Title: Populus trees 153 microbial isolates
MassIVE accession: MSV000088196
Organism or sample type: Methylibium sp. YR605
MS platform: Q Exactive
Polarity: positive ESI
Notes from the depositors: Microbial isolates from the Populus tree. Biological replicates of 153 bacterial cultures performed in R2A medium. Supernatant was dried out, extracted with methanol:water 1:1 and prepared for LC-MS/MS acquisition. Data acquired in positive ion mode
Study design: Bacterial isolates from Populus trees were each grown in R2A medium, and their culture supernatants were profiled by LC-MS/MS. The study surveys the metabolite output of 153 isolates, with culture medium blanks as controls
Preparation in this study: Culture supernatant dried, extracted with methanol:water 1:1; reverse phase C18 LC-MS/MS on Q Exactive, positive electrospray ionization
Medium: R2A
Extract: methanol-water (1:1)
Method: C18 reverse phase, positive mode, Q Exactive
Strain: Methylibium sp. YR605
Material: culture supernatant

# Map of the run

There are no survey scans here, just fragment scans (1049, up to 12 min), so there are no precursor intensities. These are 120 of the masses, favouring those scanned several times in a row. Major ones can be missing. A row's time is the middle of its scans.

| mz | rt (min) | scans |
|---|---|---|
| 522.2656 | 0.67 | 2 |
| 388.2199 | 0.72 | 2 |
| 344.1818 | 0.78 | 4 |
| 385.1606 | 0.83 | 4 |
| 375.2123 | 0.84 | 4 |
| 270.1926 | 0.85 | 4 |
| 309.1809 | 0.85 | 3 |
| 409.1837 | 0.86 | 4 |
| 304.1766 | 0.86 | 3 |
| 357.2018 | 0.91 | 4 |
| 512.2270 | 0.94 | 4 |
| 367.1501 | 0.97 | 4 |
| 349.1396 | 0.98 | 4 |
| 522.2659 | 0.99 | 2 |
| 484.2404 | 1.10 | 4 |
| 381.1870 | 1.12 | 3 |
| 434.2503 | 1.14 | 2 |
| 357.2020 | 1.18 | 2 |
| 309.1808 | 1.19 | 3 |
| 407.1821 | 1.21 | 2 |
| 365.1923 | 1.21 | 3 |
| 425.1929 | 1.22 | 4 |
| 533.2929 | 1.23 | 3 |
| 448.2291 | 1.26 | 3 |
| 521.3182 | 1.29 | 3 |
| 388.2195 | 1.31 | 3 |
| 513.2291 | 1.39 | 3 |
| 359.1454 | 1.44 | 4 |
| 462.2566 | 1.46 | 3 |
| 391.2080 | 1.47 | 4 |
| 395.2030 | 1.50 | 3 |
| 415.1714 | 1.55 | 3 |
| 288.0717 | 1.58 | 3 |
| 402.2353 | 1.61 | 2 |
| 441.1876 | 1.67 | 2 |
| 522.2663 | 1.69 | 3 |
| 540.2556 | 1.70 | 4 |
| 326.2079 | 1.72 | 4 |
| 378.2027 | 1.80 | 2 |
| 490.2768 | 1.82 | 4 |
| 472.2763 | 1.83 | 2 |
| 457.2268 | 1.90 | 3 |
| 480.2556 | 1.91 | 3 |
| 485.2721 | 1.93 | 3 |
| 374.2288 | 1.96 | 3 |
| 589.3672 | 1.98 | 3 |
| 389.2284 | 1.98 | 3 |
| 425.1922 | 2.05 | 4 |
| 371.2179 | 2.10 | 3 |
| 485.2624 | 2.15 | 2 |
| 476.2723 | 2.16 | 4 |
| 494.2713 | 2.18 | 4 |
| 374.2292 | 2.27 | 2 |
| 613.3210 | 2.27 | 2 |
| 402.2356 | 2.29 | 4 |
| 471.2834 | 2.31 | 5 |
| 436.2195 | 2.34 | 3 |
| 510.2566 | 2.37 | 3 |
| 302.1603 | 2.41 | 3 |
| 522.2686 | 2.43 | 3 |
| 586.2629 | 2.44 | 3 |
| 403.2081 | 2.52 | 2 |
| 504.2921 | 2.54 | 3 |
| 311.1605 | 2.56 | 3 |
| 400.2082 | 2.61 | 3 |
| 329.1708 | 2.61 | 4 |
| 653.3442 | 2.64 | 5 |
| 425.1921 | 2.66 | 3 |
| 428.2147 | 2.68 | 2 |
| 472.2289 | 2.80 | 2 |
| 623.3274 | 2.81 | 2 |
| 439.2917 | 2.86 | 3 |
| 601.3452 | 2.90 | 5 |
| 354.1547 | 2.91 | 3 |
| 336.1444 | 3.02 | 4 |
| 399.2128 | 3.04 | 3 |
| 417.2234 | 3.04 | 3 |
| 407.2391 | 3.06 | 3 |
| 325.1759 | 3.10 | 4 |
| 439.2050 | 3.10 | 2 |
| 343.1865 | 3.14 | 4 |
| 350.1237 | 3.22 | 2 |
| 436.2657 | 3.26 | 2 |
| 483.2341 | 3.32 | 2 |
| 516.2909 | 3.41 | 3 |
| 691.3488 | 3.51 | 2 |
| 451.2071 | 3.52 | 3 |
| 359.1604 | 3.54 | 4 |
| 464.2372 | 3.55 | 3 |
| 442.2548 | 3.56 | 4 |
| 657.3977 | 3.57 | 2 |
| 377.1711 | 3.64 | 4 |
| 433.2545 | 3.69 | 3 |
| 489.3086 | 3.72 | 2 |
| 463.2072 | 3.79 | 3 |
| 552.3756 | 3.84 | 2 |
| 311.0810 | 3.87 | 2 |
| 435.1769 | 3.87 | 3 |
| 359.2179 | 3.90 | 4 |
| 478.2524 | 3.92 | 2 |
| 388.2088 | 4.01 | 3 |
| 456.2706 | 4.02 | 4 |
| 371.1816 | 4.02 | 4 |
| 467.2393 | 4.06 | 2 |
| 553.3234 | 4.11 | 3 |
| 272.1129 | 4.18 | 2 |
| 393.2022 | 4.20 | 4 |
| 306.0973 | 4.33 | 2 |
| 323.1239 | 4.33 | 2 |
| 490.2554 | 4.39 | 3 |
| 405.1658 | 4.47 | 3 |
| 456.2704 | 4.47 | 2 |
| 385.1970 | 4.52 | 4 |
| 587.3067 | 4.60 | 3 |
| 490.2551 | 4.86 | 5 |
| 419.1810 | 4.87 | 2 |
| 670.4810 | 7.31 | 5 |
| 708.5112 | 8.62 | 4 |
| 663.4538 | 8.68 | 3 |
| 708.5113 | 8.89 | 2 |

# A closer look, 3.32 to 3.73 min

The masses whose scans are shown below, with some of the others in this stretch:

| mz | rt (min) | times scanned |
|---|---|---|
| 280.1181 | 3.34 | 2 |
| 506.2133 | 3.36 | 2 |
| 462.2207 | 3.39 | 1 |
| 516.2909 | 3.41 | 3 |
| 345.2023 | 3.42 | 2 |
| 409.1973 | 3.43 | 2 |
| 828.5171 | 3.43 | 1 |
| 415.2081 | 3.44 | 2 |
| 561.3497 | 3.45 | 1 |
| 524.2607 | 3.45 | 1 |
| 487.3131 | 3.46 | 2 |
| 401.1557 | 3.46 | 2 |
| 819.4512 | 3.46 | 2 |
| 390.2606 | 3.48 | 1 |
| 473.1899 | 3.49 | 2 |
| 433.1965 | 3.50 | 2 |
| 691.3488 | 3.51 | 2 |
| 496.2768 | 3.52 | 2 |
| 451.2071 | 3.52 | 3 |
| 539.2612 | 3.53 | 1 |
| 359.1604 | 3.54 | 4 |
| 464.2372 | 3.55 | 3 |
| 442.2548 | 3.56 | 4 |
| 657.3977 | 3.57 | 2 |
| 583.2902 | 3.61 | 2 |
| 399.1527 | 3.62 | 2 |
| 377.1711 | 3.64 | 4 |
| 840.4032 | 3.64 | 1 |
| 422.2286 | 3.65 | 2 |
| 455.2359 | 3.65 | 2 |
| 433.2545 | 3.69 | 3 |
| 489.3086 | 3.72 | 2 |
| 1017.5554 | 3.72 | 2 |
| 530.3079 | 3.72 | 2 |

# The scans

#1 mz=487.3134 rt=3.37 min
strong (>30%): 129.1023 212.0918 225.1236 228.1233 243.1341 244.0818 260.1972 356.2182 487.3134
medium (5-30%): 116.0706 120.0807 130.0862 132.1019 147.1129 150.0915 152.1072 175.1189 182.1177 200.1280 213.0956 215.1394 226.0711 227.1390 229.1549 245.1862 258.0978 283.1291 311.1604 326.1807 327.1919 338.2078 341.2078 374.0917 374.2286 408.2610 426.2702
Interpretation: C23H43N4O7+; most likely C23H42N4O7 as [M+H]+. No structure assigned.
Peaks:
- 116.0706: C5H10NO2+
- 120.0807: C8H10N+
- 129.1023: C6H13N2O+
- 130.0862: C6H12NO2+
- 132.1019: C6H14NO2+
- 147.1129: C6H15N2O2+
- 150.0915: C9H12NO+
- 152.1072: C9H14NO+
- 175.1189: C6H15N4O2+
- 182.1177: C10H16NO2+
- 200.1280: C10H18NO3+
- 212.0918: C10H14NO4+
- 215.1394: C10H19N2O3+
- 225.1236: C11H17N2O3+
- 226.0711: C10H12NO5+
- 227.1390: C11H19N2O3+
- 228.1233: C11H18NO4+
- 229.1549: C11H21N2O3+
- 243.1341: C11H19N2O4+
- 244.0818: C10H14NO6+
- 245.1862: C12H25N2O3+
- 258.0978: C11H16NO6+
- 260.1972: C12H26N3O3+
- 283.1291: C13H19N2O5+
- 311.1604: C15H23N2O5+
- 327.1919: C16H27N2O5+
- 338.2078: C17H28N3O4+
- 341.2078: C17H29N2O5+
- 356.2182: C17H30N3O5+
- 374.2286: C17H32N3O6+
- 487.3134: C23H43N4O7+ (precursor)

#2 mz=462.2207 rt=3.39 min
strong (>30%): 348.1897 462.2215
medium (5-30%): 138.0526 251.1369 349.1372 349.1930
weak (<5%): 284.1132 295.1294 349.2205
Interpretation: C21H33N3NaO7+; most likely C21H33N3O7 as [M+Na]+. No structure assigned. Another ion of the same compound would help confirm this.
Peaks:
- 138.0526: C5H9NNaO2+
- 251.1369: C11H20N2NaO3+
- 284.1132: C13H18NO6+
- 295.1294: C14H19N2O5+
- 348.1897: C16H27N3NaO4+
- 349.1372: C15H22N2NaO6+
- 462.2215: C21H33N3NaO7+ (precursor)

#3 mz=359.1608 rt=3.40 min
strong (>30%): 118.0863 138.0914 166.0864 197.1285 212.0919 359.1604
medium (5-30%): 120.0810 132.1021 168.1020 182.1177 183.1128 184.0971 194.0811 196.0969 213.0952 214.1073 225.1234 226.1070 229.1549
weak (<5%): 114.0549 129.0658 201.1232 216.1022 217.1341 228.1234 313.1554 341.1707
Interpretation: Best ion formula, uncertain: C19H23N2O5+.
Peaks:
- 114.0549: C5H8NO2+
- 118.0863: C5H12NO2+
- 120.0810: C8H10N+
- 129.0658: C5H9N2O2+
- 132.1021: C6H14NO2+
- 138.0914: C8H12NO+
- 166.0864: C9H12NO2+
- 168.1020: C9H14NO2+
- 182.1177: C10H16NO2+
- 183.1128: C9H15N2O2+
- 184.0971: C9H14NO3+
- 194.0811: C10H12NO3+
- 196.0969: C10H14NO3+
- 197.1285: C10H17N2O2+
- 201.1232: C9H17N2O3+
- 212.0919: C10H14NO4+
- 214.1073: C10H16NO4+
- 216.1022: C13H14NO2+
- 217.1341: C13H17N2O+
- 225.1234: C11H17N2O3+
- 226.1070: C11H16NO4+
- 228.1234: C11H18NO4+
- 313.1554: C18H21N2O3+ (loss of CH2O2)
- 359.1604: C19H23N2O5+ (precursor)

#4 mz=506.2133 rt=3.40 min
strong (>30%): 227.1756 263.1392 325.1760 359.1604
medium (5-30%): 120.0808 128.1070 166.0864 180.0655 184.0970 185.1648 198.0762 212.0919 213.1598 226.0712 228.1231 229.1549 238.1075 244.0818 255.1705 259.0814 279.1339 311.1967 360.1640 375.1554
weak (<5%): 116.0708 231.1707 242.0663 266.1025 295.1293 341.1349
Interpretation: Best ion formula, uncertain: C24H32N3O9+.
Peaks:
- 116.0708: C5H10NO2+
- 120.0808: C8H10N+
- 128.1070: C7H14NO+
- 166.0864: C9H12NO2+
- 180.0655: C9H10NO3+
- 184.0970: C9H14NO3+
- 185.1648: C10H21N2O+
- 198.0762: C9H12NO4+
- 212.0919: C10H14NO4+
- 213.1598: C11H21N2O2+
- 226.0712: C10H12NO5+
- 227.1756: C12H23N2O2+
- 228.1231: C11H18NO4+
- 229.1549: C11H21N2O3+
- 231.1707: C11H23N2O3+
- 238.1075: C12H16NO4+
- 242.0663: C10H12NO6+
- 244.0818: C10H14NO6+
- 255.1705: C13H23N2O3+
- 259.0814: C11H15O7+
- 263.1392: C14H19N2O3+
- 266.1025: C13H16NO5+
- 279.1339: C14H19N2O4+
- 295.1293: C14H19N2O5+
- 311.1967: C16H27N2O4+
- 325.1760: C16H25N2O5+
- 341.1349: C15H21N2O7+
- 359.1604: C19H23N2O5+
- 375.1554: C19H23N2O6+

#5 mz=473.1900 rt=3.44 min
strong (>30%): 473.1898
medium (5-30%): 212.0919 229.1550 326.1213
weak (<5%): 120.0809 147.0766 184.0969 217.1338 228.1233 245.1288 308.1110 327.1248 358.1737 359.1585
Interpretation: C22H30N2NaO8+; most likely C22H30N2O8 as [M+Na]+. No structure assigned. Another ion of the same compound would help confirm this.
Peaks:
- 120.0809: C8H10N+
- 147.0766: C5H11N2O3+
- 184.0969: C9H14NO3+
- 212.0919: C10H14NO4+
- 217.1338: C13H17N2O+
- 228.1233: C11H18NO4+
- 229.1550: C11H21N2O3+
- 245.1288: C14H17N2O2+
- 308.1110: C13H19NNaO6+
- 326.1213: C13H21NNaO7+
- 359.1585: C17H24N2NaO5+
- 473.1898: C22H30N2NaO8+ (precursor)

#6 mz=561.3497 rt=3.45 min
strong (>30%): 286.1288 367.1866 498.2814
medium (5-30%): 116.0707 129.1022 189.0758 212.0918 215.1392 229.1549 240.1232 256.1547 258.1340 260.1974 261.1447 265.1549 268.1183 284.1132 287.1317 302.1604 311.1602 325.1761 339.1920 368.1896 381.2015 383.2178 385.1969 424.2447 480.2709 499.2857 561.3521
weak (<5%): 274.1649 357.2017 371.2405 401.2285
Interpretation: By mass alone: 129.1022 C6H13N2O+, 116.0707 C5H10NO2+. Tentative formulas, best first: C26H49N4O9+, score 0.14. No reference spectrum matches.

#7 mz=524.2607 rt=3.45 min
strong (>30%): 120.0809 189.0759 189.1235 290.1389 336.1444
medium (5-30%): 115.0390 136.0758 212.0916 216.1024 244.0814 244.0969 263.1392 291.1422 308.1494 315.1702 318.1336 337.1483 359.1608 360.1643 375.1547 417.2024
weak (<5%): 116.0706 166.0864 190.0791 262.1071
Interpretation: Best ion formula, uncertain: C25H38N3O9+.
Peaks:
- 115.0390: C5H7O3+
- 116.0706: C5H10NO2+
- 120.0809: C8H10N+
- 136.0758: C8H10NO+
- 166.0864: C9H12NO2+
- 189.0759: C8H13O5+
- 189.1235: C8H17N2O3+
- 212.0916: C10H14NO4+
- 216.1024: C13H14NO2+
- 244.0814: C10H14NO6+
- 244.0969: C14H14NO3+
- 262.1071: C14H16NO4+
- 263.1392: C14H19N2O3+
- 290.1389: C16H20NO4+
- 308.1494: C16H22NO5+
- 315.1702: C18H23N2O3+
- 318.1336: C17H20NO5+
- 336.1444: C17H22NO6+
- 359.1608: C19H23N2O5+
- 375.1547: C19H23N2O6+
- 417.2024: C22H29N2O6+

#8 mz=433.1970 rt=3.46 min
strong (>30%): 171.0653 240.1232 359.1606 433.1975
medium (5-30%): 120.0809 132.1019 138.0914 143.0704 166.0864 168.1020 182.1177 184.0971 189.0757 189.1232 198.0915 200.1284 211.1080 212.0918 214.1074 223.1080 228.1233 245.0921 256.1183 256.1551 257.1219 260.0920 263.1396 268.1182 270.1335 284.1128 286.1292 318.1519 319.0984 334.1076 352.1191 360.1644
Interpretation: C22H29N2O7+; most likely C22H28N2O7 as [M+H]+. No structure assigned.
Peaks:
- 120.0809: C8H10N+
- 132.1019: C6H14NO2+
- 138.0914: C8H12NO+
- 143.0704: C7H11O3+
- 166.0864: C9H12NO2+
- 168.1020: C9H14NO2+
- 171.0653: C8H11O4+
- 182.1177: C10H16NO2+
- 184.0971: C9H14NO3+
- 189.0757: C8H13O5+
- 189.1232: C8H17N2O3+
- 198.0915: C13H12NO+
- 200.1284: C10H18NO3+
- 211.1080: C10H15N2O3+
- 212.0918: C10H14NO4+
- 214.1074: C10H16NO4+
- 223.1080: C11H15N2O3+
- 228.1233: C11H18NO4+
- 240.1232: C12H18NO4+
- 245.0921: C13H13N2O3+
- 256.1183: C12H18NO5+
- 256.1551: C13H22NO4+
- 260.0920: C14H14NO4+
- 263.1396: C14H19N2O3+
- 268.1182: C13H18NO5+
- 270.1335: C13H20NO5+
- 284.1128: C13H18NO6+
- 286.1292: C13H20NO6+
- 334.1076: C20H16NO4+
- 352.1191: C20H18NO5+
- 359.1606: C19H23N2O5+ (loss of C3H6O2)
- 433.1975: C22H29N2O7+ (precursor)

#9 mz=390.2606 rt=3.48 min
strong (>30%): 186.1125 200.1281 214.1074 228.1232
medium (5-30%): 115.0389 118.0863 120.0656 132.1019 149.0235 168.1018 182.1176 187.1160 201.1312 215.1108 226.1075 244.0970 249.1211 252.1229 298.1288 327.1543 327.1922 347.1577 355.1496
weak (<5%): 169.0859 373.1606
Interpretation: By mass alone: 132.1019 C6H14NO2+, 120.0656 C4H10NO3+, 118.0863 C5H12NO2+, 115.0389 C5H7O3+. Formula: undetermined. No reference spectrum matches.

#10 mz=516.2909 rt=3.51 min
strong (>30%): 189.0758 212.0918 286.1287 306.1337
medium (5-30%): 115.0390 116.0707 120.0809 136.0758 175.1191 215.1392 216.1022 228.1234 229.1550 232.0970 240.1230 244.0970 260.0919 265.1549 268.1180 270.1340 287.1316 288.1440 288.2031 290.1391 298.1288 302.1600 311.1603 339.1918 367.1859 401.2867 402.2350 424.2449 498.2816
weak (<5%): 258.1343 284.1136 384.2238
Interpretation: C24H42N3O9+; most likely C24H41N3O9 as [M+H]+. No structure assigned.
Peaks:
- 115.0390: C5H7O3+
- 116.0707: C5H10NO2+
- 120.0809: C8H10N+
- 136.0758: C8H10NO+
- 189.0758: C8H13O5+
- 212.0918: C10H14NO4+
- 215.1392: C10H19N2O3+
- 216.1022: C13H14NO2+
- 228.1234: C11H18NO4+
- 229.1550: C11H21N2O3+
- 232.0970: C13H14NO3+
- 240.1230: C12H18NO4+
- 244.0970: C14H14NO3+
- 258.1343: C12H20NO5+
- 260.0919: C14H14NO4+
- 265.1549: C14H21N2O3+
- 268.1180: C13H18NO5+
- 270.1340: C13H20NO5+
- 284.1136: C13H18NO6+
- 286.1287: C13H20NO6+
- 288.1440: C13H22NO6+
- 298.1288: C14H20NO6+
- 302.1600: C14H24NO6+
- 311.1603: C15H23N2O5+
- 339.1918: C17H27N2O5+
- 367.1859: C18H27N2O6+
- 384.2238: C16H34NO9+
- 424.2449: C21H34N3O6+ (loss of C3H8O3)
- 498.2816: C24H40N3O8+ (loss of H2O)

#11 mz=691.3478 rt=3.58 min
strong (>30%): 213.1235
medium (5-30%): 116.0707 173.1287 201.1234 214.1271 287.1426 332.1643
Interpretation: Best ion formula, uncertain: C33H51N6O8S+. Likely class: Polypeptides.
Peaks:
- 116.0707: C5H10NO2+
- 173.1287: C8H17N2O2+
- 201.1234: C9H17N2O3+
- 213.1235: C10H17N2O3+

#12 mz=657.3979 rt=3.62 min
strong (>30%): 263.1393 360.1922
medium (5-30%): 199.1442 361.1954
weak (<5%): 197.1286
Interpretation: Likely CC(C)C(N)C(=O)NC(C(=O)NC(C(=O)N1CCCC1C(=O)N1CCCC1C(=O)NC(Cc1ccccc1)C(=O)O)C(C)C)C(C)C or a close isomer (C34H52N6O7, [M+H]+).
Peaks:
- 197.1286: C10H17N2O2+
- 199.1442: C10H19N2O2+
- 263.1393: C14H19N2O3+
- 360.1922: C19H26N3O4+

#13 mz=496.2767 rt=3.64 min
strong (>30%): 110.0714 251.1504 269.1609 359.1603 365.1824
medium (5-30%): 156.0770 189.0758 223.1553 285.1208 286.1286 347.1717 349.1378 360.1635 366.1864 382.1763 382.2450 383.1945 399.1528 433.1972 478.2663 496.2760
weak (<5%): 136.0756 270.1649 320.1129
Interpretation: C23H38N5O7+; most likely C23H37N5O7 as [M+H]+. No structure assigned.
Peaks:
- 110.0714: C5H8N3+
- 136.0756: C8H10NO+
- 156.0770: C6H10N3O2+
- 189.0758: C8H13O5+
- 223.1553: C11H19N4O+
- 251.1504: C12H19N4O2+
- 269.1609: C12H21N4O3+
- 286.1286: C13H20NO6+
- 320.1129: C16H18NO6+
- 347.1717: C17H23N4O4+
- 349.1378: C15H19N5O5+•
- 365.1824: C17H25N4O5+
- 382.1763: C21H24N3O4+
- 382.2450: C18H32N5O4+
- 478.2663: C23H36N5O6+ (loss of H2O)
- 496.2760: C23H38N5O7+ (precursor)

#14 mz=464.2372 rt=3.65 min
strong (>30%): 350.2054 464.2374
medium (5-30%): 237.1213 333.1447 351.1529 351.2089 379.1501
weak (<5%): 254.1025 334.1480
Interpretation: C21H35N3NaO7+; most likely C21H35N3O7 as [M+Na]+. No structure assigned. This scan alone may not settle the call.
Peaks:
- 237.1213: C10H18N2NaO3+
- 254.1025: C12H16NO5+
- 350.2054: C16H29N3NaO4+
- 351.1529: C15H24N2NaO6+
- 464.2374: C21H35N3NaO7+ (precursor)

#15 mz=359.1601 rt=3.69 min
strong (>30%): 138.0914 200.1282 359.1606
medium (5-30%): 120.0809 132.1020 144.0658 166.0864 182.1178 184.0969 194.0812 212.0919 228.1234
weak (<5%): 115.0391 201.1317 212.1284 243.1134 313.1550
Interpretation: Best ion formula, uncertain: C19H23N2O5+.
Peaks:
- 115.0391: C5H7O3+
- 120.0809: C8H10N+
- 132.1020: C6H14NO2+
- 138.0914: C8H12NO+
- 144.0658: C6H10NO3+
- 166.0864: C9H12NO2+
- 182.1178: C10H16NO2+
- 184.0969: C9H14NO3+
- 194.0812: C10H12NO3+
- 200.1282: C10H18NO3+
- 212.0919: C10H14NO4+
- 212.1284: C11H18NO3+
- 228.1234: C11H18NO4+
- 243.1134: C14H15N2O2+
- 313.1550: C18H21N2O3+ (loss of CH2O2)
- 359.1606: C19H23N2O5+ (precursor)

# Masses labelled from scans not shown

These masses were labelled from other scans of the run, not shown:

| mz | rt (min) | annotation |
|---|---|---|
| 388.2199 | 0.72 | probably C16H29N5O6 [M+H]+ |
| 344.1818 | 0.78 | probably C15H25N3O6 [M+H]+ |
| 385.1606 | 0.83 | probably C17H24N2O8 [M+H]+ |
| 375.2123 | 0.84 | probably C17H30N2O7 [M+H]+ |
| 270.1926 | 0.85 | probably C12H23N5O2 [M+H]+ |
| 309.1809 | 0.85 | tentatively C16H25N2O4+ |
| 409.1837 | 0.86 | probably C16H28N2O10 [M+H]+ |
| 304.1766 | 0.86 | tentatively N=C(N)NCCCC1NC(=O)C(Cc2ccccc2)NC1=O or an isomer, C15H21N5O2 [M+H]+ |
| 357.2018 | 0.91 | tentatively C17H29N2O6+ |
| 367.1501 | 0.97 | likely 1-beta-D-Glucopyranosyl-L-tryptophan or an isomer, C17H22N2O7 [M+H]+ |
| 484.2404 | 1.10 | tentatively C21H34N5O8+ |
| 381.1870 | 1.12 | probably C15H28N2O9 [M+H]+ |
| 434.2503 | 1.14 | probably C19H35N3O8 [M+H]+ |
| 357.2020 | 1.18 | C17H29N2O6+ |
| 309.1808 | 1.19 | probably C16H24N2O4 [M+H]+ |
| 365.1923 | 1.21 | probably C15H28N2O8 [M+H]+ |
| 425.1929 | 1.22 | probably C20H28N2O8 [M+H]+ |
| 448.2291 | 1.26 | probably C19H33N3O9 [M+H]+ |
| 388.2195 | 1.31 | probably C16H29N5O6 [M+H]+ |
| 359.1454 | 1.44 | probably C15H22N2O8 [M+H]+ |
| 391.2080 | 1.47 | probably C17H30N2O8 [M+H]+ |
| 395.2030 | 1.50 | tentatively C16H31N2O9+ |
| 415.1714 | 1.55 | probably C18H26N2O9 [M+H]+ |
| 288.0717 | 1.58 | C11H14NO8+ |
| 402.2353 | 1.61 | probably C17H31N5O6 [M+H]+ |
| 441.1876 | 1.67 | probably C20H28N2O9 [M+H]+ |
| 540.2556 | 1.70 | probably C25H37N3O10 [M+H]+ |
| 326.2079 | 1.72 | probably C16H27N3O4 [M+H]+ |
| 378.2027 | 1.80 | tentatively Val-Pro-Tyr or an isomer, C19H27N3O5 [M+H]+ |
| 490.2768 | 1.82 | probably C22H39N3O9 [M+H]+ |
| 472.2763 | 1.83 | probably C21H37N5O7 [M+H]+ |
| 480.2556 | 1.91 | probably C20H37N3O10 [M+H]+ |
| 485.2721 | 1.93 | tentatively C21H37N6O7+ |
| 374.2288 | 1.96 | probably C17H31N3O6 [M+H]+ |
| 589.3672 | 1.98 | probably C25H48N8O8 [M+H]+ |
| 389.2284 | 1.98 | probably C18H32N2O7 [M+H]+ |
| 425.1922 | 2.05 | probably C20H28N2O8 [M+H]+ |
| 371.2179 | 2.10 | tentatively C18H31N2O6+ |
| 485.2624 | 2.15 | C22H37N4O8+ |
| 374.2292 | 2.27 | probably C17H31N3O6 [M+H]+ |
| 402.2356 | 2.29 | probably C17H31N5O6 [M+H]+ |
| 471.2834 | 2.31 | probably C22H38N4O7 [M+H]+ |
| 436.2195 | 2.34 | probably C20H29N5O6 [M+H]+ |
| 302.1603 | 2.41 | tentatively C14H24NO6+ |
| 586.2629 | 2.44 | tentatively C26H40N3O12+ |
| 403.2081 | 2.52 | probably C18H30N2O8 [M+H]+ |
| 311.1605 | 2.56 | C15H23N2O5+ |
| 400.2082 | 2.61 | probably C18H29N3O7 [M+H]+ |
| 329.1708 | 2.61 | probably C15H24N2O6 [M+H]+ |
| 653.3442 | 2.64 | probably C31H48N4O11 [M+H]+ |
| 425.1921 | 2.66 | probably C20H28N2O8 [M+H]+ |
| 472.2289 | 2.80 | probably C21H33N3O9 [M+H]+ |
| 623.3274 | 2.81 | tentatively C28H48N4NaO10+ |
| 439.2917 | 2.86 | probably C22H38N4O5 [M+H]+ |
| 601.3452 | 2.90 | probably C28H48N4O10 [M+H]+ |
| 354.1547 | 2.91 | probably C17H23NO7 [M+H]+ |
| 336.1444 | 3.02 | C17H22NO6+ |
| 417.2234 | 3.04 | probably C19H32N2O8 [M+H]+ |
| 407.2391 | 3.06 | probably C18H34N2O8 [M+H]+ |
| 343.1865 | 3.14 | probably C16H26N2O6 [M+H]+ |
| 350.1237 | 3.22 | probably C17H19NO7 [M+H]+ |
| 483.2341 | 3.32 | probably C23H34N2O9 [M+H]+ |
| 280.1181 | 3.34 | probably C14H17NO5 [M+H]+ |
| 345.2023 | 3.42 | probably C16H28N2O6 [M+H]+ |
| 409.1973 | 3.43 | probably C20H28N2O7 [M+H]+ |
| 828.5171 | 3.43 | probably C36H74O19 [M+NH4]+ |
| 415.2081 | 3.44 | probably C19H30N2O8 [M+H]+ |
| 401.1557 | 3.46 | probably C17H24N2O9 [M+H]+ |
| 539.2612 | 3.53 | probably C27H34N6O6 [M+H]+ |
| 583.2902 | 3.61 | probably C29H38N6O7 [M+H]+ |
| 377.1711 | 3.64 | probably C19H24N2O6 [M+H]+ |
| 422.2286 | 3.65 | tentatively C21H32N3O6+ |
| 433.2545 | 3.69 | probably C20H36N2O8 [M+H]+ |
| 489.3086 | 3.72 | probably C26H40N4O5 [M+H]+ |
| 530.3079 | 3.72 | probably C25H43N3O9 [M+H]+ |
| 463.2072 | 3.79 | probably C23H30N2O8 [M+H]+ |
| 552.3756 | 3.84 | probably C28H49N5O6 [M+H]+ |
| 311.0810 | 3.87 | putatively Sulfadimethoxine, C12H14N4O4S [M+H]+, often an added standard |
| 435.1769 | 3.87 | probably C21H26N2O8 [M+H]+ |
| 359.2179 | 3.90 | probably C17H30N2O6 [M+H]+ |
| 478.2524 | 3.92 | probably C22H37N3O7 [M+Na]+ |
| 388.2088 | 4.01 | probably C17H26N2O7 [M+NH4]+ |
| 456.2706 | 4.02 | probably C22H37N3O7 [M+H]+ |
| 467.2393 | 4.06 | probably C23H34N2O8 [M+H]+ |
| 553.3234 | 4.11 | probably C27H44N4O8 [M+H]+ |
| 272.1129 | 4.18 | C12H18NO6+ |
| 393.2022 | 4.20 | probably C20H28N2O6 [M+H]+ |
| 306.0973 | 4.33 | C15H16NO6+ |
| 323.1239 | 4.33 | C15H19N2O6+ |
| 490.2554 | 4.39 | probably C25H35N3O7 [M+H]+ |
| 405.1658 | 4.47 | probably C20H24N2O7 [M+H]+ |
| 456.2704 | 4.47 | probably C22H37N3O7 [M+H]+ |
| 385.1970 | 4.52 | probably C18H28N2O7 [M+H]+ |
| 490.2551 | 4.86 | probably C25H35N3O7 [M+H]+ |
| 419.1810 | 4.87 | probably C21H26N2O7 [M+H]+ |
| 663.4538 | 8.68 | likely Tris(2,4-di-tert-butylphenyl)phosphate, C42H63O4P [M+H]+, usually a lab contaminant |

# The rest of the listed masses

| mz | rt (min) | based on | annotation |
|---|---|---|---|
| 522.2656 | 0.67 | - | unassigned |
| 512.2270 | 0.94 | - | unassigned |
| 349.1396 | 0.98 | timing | probably [M+H-H2O]+ of the molecule that gives 367.1501 (likely 1-beta-D-Glucopyranosyl-L-tryptophan or an isomer) |
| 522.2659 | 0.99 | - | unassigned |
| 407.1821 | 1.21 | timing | probably [M+H-H2O]+ of the molecule that gives 425.1929 (C20H28N2O8) |
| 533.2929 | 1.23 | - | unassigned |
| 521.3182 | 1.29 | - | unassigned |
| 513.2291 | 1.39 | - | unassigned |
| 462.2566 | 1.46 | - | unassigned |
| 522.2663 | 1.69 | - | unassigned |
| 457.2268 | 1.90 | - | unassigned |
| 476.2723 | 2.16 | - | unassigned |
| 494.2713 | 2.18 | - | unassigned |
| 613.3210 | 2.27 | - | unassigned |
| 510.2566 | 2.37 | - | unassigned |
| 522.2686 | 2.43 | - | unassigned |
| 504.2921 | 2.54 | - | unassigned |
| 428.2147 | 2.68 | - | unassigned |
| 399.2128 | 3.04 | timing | probably [M+H-H2O]+ of the molecule that gives 417.2234 (C19H32N2O8) |
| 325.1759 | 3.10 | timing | probably [M+H-H2O]+ of the molecule that gives 343.1865 (C16H26N2O6) |
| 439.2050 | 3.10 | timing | probably [M+Na]+ of the molecule that gives 417.2234 (C19H32N2O8) |
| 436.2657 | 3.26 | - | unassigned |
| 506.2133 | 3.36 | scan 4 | tentatively C24H32N3O9+ |
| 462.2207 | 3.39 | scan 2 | probably C21H33N3O7 [M+Na]+ |
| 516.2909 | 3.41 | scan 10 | probably C24H41N3O9 [M+H]+ |
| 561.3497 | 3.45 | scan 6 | unassigned |
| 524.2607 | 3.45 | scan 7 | tentatively C25H38N3O9+ |
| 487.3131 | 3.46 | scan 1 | probably C23H42N4O7 [M+H]+ |
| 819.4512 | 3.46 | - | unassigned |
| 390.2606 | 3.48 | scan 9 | unassigned |
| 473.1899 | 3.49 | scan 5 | probably C22H30N2O8 [M+Na]+ |
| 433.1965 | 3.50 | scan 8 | probably C22H28N2O7 [M+H]+ |
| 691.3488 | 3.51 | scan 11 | tentatively C33H51N6O8S+ |
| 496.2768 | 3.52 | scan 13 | probably C23H37N5O7 [M+H]+ |
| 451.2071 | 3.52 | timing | probably [M+H]+ of the molecule that gives 473.1899 (C22H30N2O8) |
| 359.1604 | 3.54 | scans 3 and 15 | tentatively C19H23N2O5+ |
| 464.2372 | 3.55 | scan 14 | probably C21H35N3O7 [M+Na]+ |
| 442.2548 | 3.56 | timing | probably [M+H]+ of the molecule that gives 464.2372 (C21H35N3O7) |
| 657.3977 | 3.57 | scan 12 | likely CC(C)C(N)C(=O)NC(C(=O)NC(C(=O)N1CCCC1C(=O)N1CCCC1C(=O)NC(Cc1ccccc1)C(=O)O)C(C)C)C(C)C or an isomer, C34H52N6O7 [M+H]+ |
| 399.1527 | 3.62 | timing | probably [M+Na]+ of the molecule that gives 377.1711 (C19H24N2O6) |
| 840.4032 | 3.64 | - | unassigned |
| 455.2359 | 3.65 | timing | probably [M+Na]+ of the molecule that gives 433.2545 (C20H36N2O8) |
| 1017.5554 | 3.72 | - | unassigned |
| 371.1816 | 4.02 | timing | probably [M+H]+ of the molecule that gives 388.2088 (C17H26N2O7) |
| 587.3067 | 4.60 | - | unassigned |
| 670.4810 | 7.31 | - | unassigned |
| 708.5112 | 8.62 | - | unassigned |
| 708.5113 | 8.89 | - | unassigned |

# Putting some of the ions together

- At 0.97 min, 2 masses probably come from one molecule, likely 1-beta-D-Glucopyranosyl-L-tryptophan or an isomer (C17H22N2O7): 367.1501 [M+H]+ and 349.1396 [M+H-H2O]+.
- At 1.22 min, 2 masses probably come from one molecule, C20H28N2O8: 425.1929 [M+H]+ and 407.1821 [M+H-H2O]+.
- At 3.04 min, 3 masses probably come from one molecule, C19H32N2O8: 417.2234 [M+H]+, 439.2050 [M+Na]+ and 399.2128 [M+H-H2O]+.
- At 3.14 min, 2 masses probably come from one molecule, C16H26N2O6: 343.1865 [M+H]+ and 325.1759 [M+H-H2O]+.
- At 3.49 min, 2 masses probably come from one molecule, C22H30N2O8: 473.1899 [M+Na]+ and 451.2071 [M+H]+.
- At 3.55 min, 2 masses probably come from one molecule, C21H35N3O7: 464.2372 [M+Na]+ and 442.2548 [M+H]+.
- At 3.64 min, 2 masses probably come from one molecule, C19H24N2O6: 377.1711 [M+H]+ and 399.1527 [M+Na]+.
- At 3.69 min, 2 masses probably come from one molecule, C20H36N2O8: 433.2545 [M+H]+ and 455.2359 [M+Na]+.
- At 4.01 min, 2 masses probably come from one molecule, C17H26N2O7: 388.2088 [M+NH4]+ and 371.1816 [M+H]+.